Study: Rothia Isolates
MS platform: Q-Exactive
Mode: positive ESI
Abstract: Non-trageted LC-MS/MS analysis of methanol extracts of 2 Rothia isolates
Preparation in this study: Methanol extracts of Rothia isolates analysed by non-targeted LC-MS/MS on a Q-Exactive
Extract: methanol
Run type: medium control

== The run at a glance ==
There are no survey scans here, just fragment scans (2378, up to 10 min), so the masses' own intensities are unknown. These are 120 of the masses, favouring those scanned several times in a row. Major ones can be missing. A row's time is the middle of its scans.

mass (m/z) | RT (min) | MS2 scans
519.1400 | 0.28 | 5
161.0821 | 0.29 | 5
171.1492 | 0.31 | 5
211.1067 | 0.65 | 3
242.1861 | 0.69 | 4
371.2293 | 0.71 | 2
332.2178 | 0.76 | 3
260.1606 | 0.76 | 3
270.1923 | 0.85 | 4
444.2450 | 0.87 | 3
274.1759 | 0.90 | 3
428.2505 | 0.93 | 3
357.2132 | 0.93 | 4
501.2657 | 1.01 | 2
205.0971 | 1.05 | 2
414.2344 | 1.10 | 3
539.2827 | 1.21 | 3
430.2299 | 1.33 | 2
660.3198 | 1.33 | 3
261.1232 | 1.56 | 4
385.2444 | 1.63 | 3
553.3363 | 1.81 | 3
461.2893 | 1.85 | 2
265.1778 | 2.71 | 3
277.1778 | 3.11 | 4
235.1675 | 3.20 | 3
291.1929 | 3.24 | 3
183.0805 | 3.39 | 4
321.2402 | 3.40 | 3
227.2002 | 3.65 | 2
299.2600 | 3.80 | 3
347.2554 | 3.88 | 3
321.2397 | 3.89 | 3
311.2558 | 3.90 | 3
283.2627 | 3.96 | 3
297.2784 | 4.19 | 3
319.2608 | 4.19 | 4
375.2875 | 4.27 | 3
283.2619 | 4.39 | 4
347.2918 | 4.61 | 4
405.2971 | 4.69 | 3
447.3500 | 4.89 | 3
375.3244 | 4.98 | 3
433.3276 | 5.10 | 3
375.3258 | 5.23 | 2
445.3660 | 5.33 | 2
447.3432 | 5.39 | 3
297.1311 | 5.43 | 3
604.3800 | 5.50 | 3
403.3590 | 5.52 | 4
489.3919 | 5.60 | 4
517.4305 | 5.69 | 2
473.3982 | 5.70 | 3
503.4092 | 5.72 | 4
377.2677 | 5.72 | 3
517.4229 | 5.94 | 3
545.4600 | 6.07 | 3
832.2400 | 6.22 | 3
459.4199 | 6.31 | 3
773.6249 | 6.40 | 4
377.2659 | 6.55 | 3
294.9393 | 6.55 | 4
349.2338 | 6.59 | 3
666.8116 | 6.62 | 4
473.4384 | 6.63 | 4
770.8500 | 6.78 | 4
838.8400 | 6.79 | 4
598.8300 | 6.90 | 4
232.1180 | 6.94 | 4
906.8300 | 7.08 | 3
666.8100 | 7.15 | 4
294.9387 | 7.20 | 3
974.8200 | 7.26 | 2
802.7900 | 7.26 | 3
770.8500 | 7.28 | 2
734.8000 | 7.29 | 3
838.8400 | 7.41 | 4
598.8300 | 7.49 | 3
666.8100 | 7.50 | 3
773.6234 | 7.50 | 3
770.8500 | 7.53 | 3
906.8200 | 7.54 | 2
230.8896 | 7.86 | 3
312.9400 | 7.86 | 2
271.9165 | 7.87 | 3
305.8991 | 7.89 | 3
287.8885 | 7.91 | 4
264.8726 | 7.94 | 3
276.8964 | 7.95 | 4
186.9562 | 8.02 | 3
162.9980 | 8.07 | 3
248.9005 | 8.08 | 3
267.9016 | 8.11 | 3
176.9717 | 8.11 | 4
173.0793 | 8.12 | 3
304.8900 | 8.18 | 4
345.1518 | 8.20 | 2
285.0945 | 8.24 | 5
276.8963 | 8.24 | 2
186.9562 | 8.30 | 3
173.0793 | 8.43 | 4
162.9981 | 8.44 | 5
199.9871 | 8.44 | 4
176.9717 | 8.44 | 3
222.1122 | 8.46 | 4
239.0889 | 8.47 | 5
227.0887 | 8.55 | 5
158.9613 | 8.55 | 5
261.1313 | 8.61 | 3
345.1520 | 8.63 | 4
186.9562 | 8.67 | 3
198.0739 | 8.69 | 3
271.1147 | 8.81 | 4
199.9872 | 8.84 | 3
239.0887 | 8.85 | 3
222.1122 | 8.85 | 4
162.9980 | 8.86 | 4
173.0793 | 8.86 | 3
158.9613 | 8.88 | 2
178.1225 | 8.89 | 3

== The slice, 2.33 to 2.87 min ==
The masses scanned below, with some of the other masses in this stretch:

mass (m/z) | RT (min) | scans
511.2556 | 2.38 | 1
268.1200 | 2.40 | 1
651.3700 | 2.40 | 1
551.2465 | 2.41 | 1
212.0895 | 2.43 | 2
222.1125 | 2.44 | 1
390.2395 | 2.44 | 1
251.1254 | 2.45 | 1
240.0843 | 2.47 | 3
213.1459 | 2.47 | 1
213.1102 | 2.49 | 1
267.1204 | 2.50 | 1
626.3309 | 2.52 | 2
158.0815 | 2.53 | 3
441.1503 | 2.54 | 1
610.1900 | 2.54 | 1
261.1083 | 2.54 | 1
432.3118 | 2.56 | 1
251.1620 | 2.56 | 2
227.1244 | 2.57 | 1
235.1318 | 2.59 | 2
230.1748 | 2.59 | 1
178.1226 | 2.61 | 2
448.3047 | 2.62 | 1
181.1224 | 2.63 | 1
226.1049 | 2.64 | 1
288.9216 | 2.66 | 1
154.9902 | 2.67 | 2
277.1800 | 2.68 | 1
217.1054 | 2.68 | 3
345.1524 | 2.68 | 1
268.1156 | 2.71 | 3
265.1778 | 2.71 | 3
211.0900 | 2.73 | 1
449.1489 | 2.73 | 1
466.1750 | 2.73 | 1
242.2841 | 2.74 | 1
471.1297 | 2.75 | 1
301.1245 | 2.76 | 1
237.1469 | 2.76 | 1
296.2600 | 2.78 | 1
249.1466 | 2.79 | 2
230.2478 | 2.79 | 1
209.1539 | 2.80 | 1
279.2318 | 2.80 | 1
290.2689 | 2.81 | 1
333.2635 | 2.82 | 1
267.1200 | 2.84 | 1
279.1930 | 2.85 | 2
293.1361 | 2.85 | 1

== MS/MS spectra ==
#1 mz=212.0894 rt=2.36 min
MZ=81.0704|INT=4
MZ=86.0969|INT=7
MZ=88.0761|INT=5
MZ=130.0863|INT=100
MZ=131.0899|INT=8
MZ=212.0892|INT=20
Fragments: 130.0863 C6H12NO2+, 88.0761 C4H10NO+, 86.0969 C5H12N+, 81.0704 C6H9+. C8H15NNaO4+; most likely C8H15NO4 as [M+Na]+. No structure assigned. Class: Carboxylic acids and derivatives.
Ranked candidates for C8H15NO4 [M+Na]+: CC(=O)OCCN(CCO)C(C)=O (in silico), p=0.15 | other, p=0.85

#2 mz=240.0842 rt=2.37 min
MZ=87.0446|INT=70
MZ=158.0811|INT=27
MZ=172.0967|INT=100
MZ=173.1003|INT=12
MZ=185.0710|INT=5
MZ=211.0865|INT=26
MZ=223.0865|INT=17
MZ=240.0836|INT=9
Ion formula C9H15NNaO5+; adduct and structure open. This ion alone may not settle the call.

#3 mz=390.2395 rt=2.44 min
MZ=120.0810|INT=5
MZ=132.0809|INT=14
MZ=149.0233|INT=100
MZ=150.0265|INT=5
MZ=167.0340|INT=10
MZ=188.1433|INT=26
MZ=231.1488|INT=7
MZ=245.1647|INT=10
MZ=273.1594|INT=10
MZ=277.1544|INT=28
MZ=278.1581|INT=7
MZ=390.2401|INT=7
Low-mass fragments fit 132.0809 C9H10N+, 120.0810 C8H10N+. Candidate ion formulas, none certain: C21H32N3O4+ 0.08. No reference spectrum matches.

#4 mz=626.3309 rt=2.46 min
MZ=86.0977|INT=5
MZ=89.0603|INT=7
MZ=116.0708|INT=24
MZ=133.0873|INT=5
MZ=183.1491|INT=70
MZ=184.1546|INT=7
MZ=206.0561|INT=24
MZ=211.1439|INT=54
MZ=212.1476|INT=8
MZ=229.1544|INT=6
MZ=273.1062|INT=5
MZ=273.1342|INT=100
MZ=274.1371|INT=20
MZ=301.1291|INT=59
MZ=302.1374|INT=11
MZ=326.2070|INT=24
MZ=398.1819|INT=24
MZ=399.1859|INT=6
Fragment formulas: 211.1439 C11H19N2O2+, 183.1491 C10H19N2O+. C31H44N7O7+; most likely C31H43N7O7 as [M+H]+. No structure assigned.

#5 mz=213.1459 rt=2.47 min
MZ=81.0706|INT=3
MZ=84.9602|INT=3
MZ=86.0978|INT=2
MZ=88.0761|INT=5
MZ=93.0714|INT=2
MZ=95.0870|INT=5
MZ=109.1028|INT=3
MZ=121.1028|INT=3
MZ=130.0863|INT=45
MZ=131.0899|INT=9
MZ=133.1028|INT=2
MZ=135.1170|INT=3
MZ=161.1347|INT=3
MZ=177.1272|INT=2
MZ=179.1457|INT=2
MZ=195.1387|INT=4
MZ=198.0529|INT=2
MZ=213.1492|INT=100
No confident formula. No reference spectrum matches.

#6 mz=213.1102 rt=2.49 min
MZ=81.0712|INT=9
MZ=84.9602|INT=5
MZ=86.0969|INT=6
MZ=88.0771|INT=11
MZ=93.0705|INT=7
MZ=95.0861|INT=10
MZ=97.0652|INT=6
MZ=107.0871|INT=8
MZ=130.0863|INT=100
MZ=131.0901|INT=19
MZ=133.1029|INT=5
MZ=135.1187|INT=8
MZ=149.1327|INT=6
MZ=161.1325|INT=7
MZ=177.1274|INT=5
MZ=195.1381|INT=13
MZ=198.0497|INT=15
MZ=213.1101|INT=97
No confident formula. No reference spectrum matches.

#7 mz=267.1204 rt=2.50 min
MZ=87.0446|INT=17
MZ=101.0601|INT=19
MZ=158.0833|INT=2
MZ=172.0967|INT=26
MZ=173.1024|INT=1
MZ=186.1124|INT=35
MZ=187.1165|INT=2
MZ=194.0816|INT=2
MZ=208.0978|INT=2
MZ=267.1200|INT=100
Low-mass fragments fit 172.0967 C8H14NO3+, 101.0601 C5H9O2+, 87.0446 C4H7O2+. No confident formula. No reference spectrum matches.

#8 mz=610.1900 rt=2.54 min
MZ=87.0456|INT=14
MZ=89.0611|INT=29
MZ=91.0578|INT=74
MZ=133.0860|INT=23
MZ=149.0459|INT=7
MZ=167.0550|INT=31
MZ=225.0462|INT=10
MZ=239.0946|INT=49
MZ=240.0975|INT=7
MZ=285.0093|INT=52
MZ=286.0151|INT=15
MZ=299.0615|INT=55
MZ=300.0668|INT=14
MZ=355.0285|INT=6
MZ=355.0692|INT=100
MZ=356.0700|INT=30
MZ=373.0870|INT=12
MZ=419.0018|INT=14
Likely siloxane background ion.

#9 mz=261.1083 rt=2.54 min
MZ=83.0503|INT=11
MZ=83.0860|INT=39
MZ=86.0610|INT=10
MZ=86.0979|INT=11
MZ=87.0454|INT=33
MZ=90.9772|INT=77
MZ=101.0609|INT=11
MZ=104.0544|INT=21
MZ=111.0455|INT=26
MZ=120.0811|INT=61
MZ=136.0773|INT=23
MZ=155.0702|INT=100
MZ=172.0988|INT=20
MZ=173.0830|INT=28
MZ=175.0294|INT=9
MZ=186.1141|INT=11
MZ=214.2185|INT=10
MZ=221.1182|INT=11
Low-mass fragments fit 155.0702 C8H11O3+, 83.0860 C6H11+. No confident formula. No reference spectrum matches.

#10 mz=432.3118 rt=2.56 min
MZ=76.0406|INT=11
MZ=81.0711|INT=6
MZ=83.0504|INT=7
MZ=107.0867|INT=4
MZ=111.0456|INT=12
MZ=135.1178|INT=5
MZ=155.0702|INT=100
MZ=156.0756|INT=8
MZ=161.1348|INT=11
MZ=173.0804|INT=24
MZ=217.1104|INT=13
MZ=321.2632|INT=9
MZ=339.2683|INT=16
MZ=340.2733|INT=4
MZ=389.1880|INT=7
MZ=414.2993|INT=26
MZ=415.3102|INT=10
Candidate ion formulas, none certain: C26H42NO4+ 0.77. Under C26H42NO4+: assigned ions: 414.2993 C26H40NO3+, 339.2683 C24H35O+, 173.0804 C8H13O4+, 155.0702 C8H11O3+. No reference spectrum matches.

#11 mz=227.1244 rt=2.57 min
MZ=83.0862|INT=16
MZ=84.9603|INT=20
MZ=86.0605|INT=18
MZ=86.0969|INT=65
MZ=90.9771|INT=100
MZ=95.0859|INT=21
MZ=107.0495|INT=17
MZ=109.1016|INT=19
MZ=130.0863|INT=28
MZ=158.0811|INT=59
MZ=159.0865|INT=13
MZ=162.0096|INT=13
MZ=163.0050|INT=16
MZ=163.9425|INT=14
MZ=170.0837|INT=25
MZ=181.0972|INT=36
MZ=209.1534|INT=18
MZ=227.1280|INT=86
Low-mass fragments fit 158.0811 C7H12NO3+. No confident formula. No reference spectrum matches.

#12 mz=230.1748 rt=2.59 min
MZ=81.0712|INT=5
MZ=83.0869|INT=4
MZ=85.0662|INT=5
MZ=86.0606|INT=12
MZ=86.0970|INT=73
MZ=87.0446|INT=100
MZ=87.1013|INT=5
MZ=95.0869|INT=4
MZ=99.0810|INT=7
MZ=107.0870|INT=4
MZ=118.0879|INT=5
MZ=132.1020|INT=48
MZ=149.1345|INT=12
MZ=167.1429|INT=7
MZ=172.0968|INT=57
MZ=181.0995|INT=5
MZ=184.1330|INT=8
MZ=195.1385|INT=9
Assigned ions: 195.1385 C12H19O2+, 172.0968 C8H14NO3+, 132.1020 C6H14NO2+, 87.0446 C4H7O2+, 86.0970 C5H12N+, 86.0606 C4H8NO+. C12H24NO3+; most likely C12H23NO3 as [M+H]+. No structure assigned. Class: Carboxylic acids and derivatives.

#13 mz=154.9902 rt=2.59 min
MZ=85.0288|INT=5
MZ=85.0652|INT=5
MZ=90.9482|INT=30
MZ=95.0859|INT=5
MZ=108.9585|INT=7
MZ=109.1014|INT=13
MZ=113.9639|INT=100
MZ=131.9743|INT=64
Reads as iron adduct ion (FeC4H7N2O+).

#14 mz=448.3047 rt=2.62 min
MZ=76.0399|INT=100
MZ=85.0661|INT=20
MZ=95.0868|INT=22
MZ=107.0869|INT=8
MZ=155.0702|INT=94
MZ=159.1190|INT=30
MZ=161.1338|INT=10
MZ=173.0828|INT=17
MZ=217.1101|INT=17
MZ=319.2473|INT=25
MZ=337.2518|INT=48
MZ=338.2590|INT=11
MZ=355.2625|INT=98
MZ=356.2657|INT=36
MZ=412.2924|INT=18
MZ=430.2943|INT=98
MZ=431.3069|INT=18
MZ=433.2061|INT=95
Assigned ions: 355.2625 C24H35O2+, 76.0399 C2H6NO2+. Ion formula C26H42NO5+; adduct and structure open. Class: Steroids and steroid derivatives.

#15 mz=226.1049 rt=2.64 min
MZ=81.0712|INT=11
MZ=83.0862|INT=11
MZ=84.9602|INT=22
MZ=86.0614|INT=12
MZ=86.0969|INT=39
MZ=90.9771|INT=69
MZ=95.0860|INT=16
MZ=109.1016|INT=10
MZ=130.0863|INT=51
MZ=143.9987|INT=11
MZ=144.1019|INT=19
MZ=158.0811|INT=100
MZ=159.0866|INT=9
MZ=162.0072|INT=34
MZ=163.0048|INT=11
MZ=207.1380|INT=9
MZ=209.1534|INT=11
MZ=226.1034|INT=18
C9H17NNaO4+; most likely C9H17NO4 as [M+Na]+. No structure assigned. Class: Carboxylic acids and derivatives. This ion alone may not settle the call.

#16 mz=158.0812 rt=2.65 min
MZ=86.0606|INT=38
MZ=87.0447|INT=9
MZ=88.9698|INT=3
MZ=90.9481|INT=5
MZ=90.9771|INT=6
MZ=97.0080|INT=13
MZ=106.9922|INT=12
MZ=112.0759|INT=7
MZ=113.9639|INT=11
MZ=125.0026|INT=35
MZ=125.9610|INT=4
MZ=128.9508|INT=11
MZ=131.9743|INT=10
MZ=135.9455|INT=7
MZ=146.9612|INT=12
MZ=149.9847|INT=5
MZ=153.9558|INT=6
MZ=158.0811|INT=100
Precursor loses CH2O2 to 112.0759. Ion formula C7H12NO3+; adduct and structure open. Possibly formed in the source.

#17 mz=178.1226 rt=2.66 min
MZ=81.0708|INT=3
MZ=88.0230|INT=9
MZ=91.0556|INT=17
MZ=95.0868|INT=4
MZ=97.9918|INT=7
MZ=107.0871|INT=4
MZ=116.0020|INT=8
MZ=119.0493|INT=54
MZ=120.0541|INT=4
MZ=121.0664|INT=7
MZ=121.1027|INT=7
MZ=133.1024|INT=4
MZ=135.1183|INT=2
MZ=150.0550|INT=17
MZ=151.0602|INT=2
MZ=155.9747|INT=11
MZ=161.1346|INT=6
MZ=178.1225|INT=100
Precursor loses C3H9N to 119.0493. Ion formula C11H16NO+; adduct and structure open. A better scan would help confirm this.

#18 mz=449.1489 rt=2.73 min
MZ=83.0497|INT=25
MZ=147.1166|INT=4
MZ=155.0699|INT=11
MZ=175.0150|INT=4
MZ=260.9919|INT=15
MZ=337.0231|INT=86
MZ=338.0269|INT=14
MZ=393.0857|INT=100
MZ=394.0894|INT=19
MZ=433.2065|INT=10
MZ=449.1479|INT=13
Precursor loses C4H8 to 393.0857. Assigned ions: 393.0857 C15H23O8P2+, 337.0231 C11H15O8P2+, 260.9919 C5H11O8P2+, 175.0150 C6H8O4P+, 155.0699 C8H11O3+, 83.0497 C5H7O+. Best ion formula, uncertain: C19H31O8P2+.
Ranked candidates for C19H30O8P2 [M+H]+: CC(C)(C)c1ccc(OP2(=O)OCC3(COP(=O)(O)OC3)CO2)c(C(C)(C)C)c1, p=0.51 | other, p=0.49

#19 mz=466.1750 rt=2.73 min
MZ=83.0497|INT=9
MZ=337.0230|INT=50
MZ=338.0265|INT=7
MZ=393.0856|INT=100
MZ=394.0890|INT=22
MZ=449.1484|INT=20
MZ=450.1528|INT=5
Precursor loses NH3 to 449.1484. Best ion formula, uncertain: C19H34NO8P2+. This ion alone may not settle the call.

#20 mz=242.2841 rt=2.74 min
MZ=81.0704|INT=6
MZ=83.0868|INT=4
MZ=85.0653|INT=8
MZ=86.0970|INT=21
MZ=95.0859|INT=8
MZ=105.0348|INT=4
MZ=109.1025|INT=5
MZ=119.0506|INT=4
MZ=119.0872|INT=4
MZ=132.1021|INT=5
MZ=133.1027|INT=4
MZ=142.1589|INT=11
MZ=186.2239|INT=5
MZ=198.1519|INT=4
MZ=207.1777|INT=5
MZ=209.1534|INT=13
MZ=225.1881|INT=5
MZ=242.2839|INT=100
Fragments: 142.1589 C9H20N+, 86.0970 C5H12N+. Ion formula C16H36N+; adduct and structure open.

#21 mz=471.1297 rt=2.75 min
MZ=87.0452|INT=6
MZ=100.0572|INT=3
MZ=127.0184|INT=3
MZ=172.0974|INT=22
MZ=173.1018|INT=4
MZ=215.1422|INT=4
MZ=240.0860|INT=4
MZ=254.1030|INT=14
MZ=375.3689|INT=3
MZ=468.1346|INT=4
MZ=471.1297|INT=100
Best ion formula, uncertain: C19H30NaO8P2+. This ion alone may not settle the call.

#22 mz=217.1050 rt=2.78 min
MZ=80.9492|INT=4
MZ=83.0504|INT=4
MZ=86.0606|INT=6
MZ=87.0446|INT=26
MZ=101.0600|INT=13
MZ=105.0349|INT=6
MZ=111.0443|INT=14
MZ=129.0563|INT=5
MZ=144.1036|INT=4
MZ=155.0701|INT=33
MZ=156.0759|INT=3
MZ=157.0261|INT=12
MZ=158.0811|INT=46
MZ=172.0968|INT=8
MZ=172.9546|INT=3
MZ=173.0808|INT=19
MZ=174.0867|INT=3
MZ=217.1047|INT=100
Low-mass fragments fit 173.0808 C8H13O4+, 172.0968 C8H14NO3+, 158.0811 C7H12NO3+, 155.0701 C8H11O3+, 86.0606 C4H8NO+. No confident formula. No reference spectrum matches.

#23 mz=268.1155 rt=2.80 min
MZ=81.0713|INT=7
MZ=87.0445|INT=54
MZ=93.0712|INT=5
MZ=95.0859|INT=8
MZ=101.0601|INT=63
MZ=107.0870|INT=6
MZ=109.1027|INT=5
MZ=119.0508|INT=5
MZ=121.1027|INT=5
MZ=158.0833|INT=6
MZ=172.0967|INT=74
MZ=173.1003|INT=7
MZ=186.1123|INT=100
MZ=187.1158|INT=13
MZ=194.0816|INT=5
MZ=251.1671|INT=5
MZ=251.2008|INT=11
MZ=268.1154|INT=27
Low-mass fragments fit 172.0967 C8H14NO3+, 101.0601 C5H9O2+, 95.0859 C7H11+, 87.0445 C4H7O2+. Candidate ion formulas, none certain: C11H17F3NO3+ 0.12. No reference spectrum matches.

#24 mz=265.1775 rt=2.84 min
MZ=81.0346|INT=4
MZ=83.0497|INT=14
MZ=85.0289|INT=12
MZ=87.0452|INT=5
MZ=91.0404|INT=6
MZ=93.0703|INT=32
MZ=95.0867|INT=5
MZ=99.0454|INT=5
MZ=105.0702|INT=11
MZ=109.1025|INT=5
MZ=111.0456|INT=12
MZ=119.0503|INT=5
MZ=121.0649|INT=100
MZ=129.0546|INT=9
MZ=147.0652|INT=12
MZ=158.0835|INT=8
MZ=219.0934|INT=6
Low-mass fragments fit 147.0652 C6H11O4+, 129.0546 C6H9O3+, 85.0289 C4H5O2+, 83.0497 C5H7O+. No confident formula. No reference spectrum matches.

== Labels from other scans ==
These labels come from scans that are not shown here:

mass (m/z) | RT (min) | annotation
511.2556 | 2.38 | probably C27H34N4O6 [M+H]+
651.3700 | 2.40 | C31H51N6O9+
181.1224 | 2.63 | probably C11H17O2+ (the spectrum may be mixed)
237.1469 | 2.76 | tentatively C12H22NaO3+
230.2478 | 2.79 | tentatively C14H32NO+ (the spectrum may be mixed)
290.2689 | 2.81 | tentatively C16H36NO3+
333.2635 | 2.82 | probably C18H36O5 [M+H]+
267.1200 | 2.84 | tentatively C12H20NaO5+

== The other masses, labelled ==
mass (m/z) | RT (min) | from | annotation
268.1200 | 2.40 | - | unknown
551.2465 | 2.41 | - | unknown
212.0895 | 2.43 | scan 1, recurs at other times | probably C8H15NO4 [M+Na]+ (perhaps background, or a peak's tail)
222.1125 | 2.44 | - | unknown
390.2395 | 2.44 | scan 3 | unknown
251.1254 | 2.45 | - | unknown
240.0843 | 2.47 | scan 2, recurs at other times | probably C9H15NNaO5+ (perhaps background, or a peak's tail)
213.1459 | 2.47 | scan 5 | unknown
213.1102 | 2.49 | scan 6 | unknown
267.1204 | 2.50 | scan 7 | unknown
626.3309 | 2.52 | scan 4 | probably C31H43N7O7 [M+H]+
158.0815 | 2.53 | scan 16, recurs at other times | probably C7H12NO3+ (perhaps background, or a peak's tail)
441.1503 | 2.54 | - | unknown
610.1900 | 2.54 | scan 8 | probably a siloxane background ion
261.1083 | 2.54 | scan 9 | unknown
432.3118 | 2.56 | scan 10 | unknown
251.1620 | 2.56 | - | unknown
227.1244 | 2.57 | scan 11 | unknown
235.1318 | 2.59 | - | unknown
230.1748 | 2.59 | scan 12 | probably C12H23NO3 [M+H]+
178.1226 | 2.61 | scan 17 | probably C11H16NO+
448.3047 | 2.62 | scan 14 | C26H42NO5+
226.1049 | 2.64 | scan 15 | probably C9H17NO4 [M+Na]+
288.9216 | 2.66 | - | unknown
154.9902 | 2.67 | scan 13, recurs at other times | probably an iron adduct ion (perhaps background, or a peak's tail)
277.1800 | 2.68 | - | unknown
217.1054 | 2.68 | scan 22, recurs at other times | unknown (perhaps background, or a peak's tail)
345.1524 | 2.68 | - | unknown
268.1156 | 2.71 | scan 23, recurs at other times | unknown (perhaps background, or a peak's tail)
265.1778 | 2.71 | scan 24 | unknown
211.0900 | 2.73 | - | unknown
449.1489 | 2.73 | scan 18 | tentatively C19H31O8P2+
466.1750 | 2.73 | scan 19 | tentatively C19H34NO8P2+
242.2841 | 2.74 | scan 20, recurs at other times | probably C16H36N+ (perhaps background, or a peak's tail)
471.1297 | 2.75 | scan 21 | tentatively C19H30NaO8P2+
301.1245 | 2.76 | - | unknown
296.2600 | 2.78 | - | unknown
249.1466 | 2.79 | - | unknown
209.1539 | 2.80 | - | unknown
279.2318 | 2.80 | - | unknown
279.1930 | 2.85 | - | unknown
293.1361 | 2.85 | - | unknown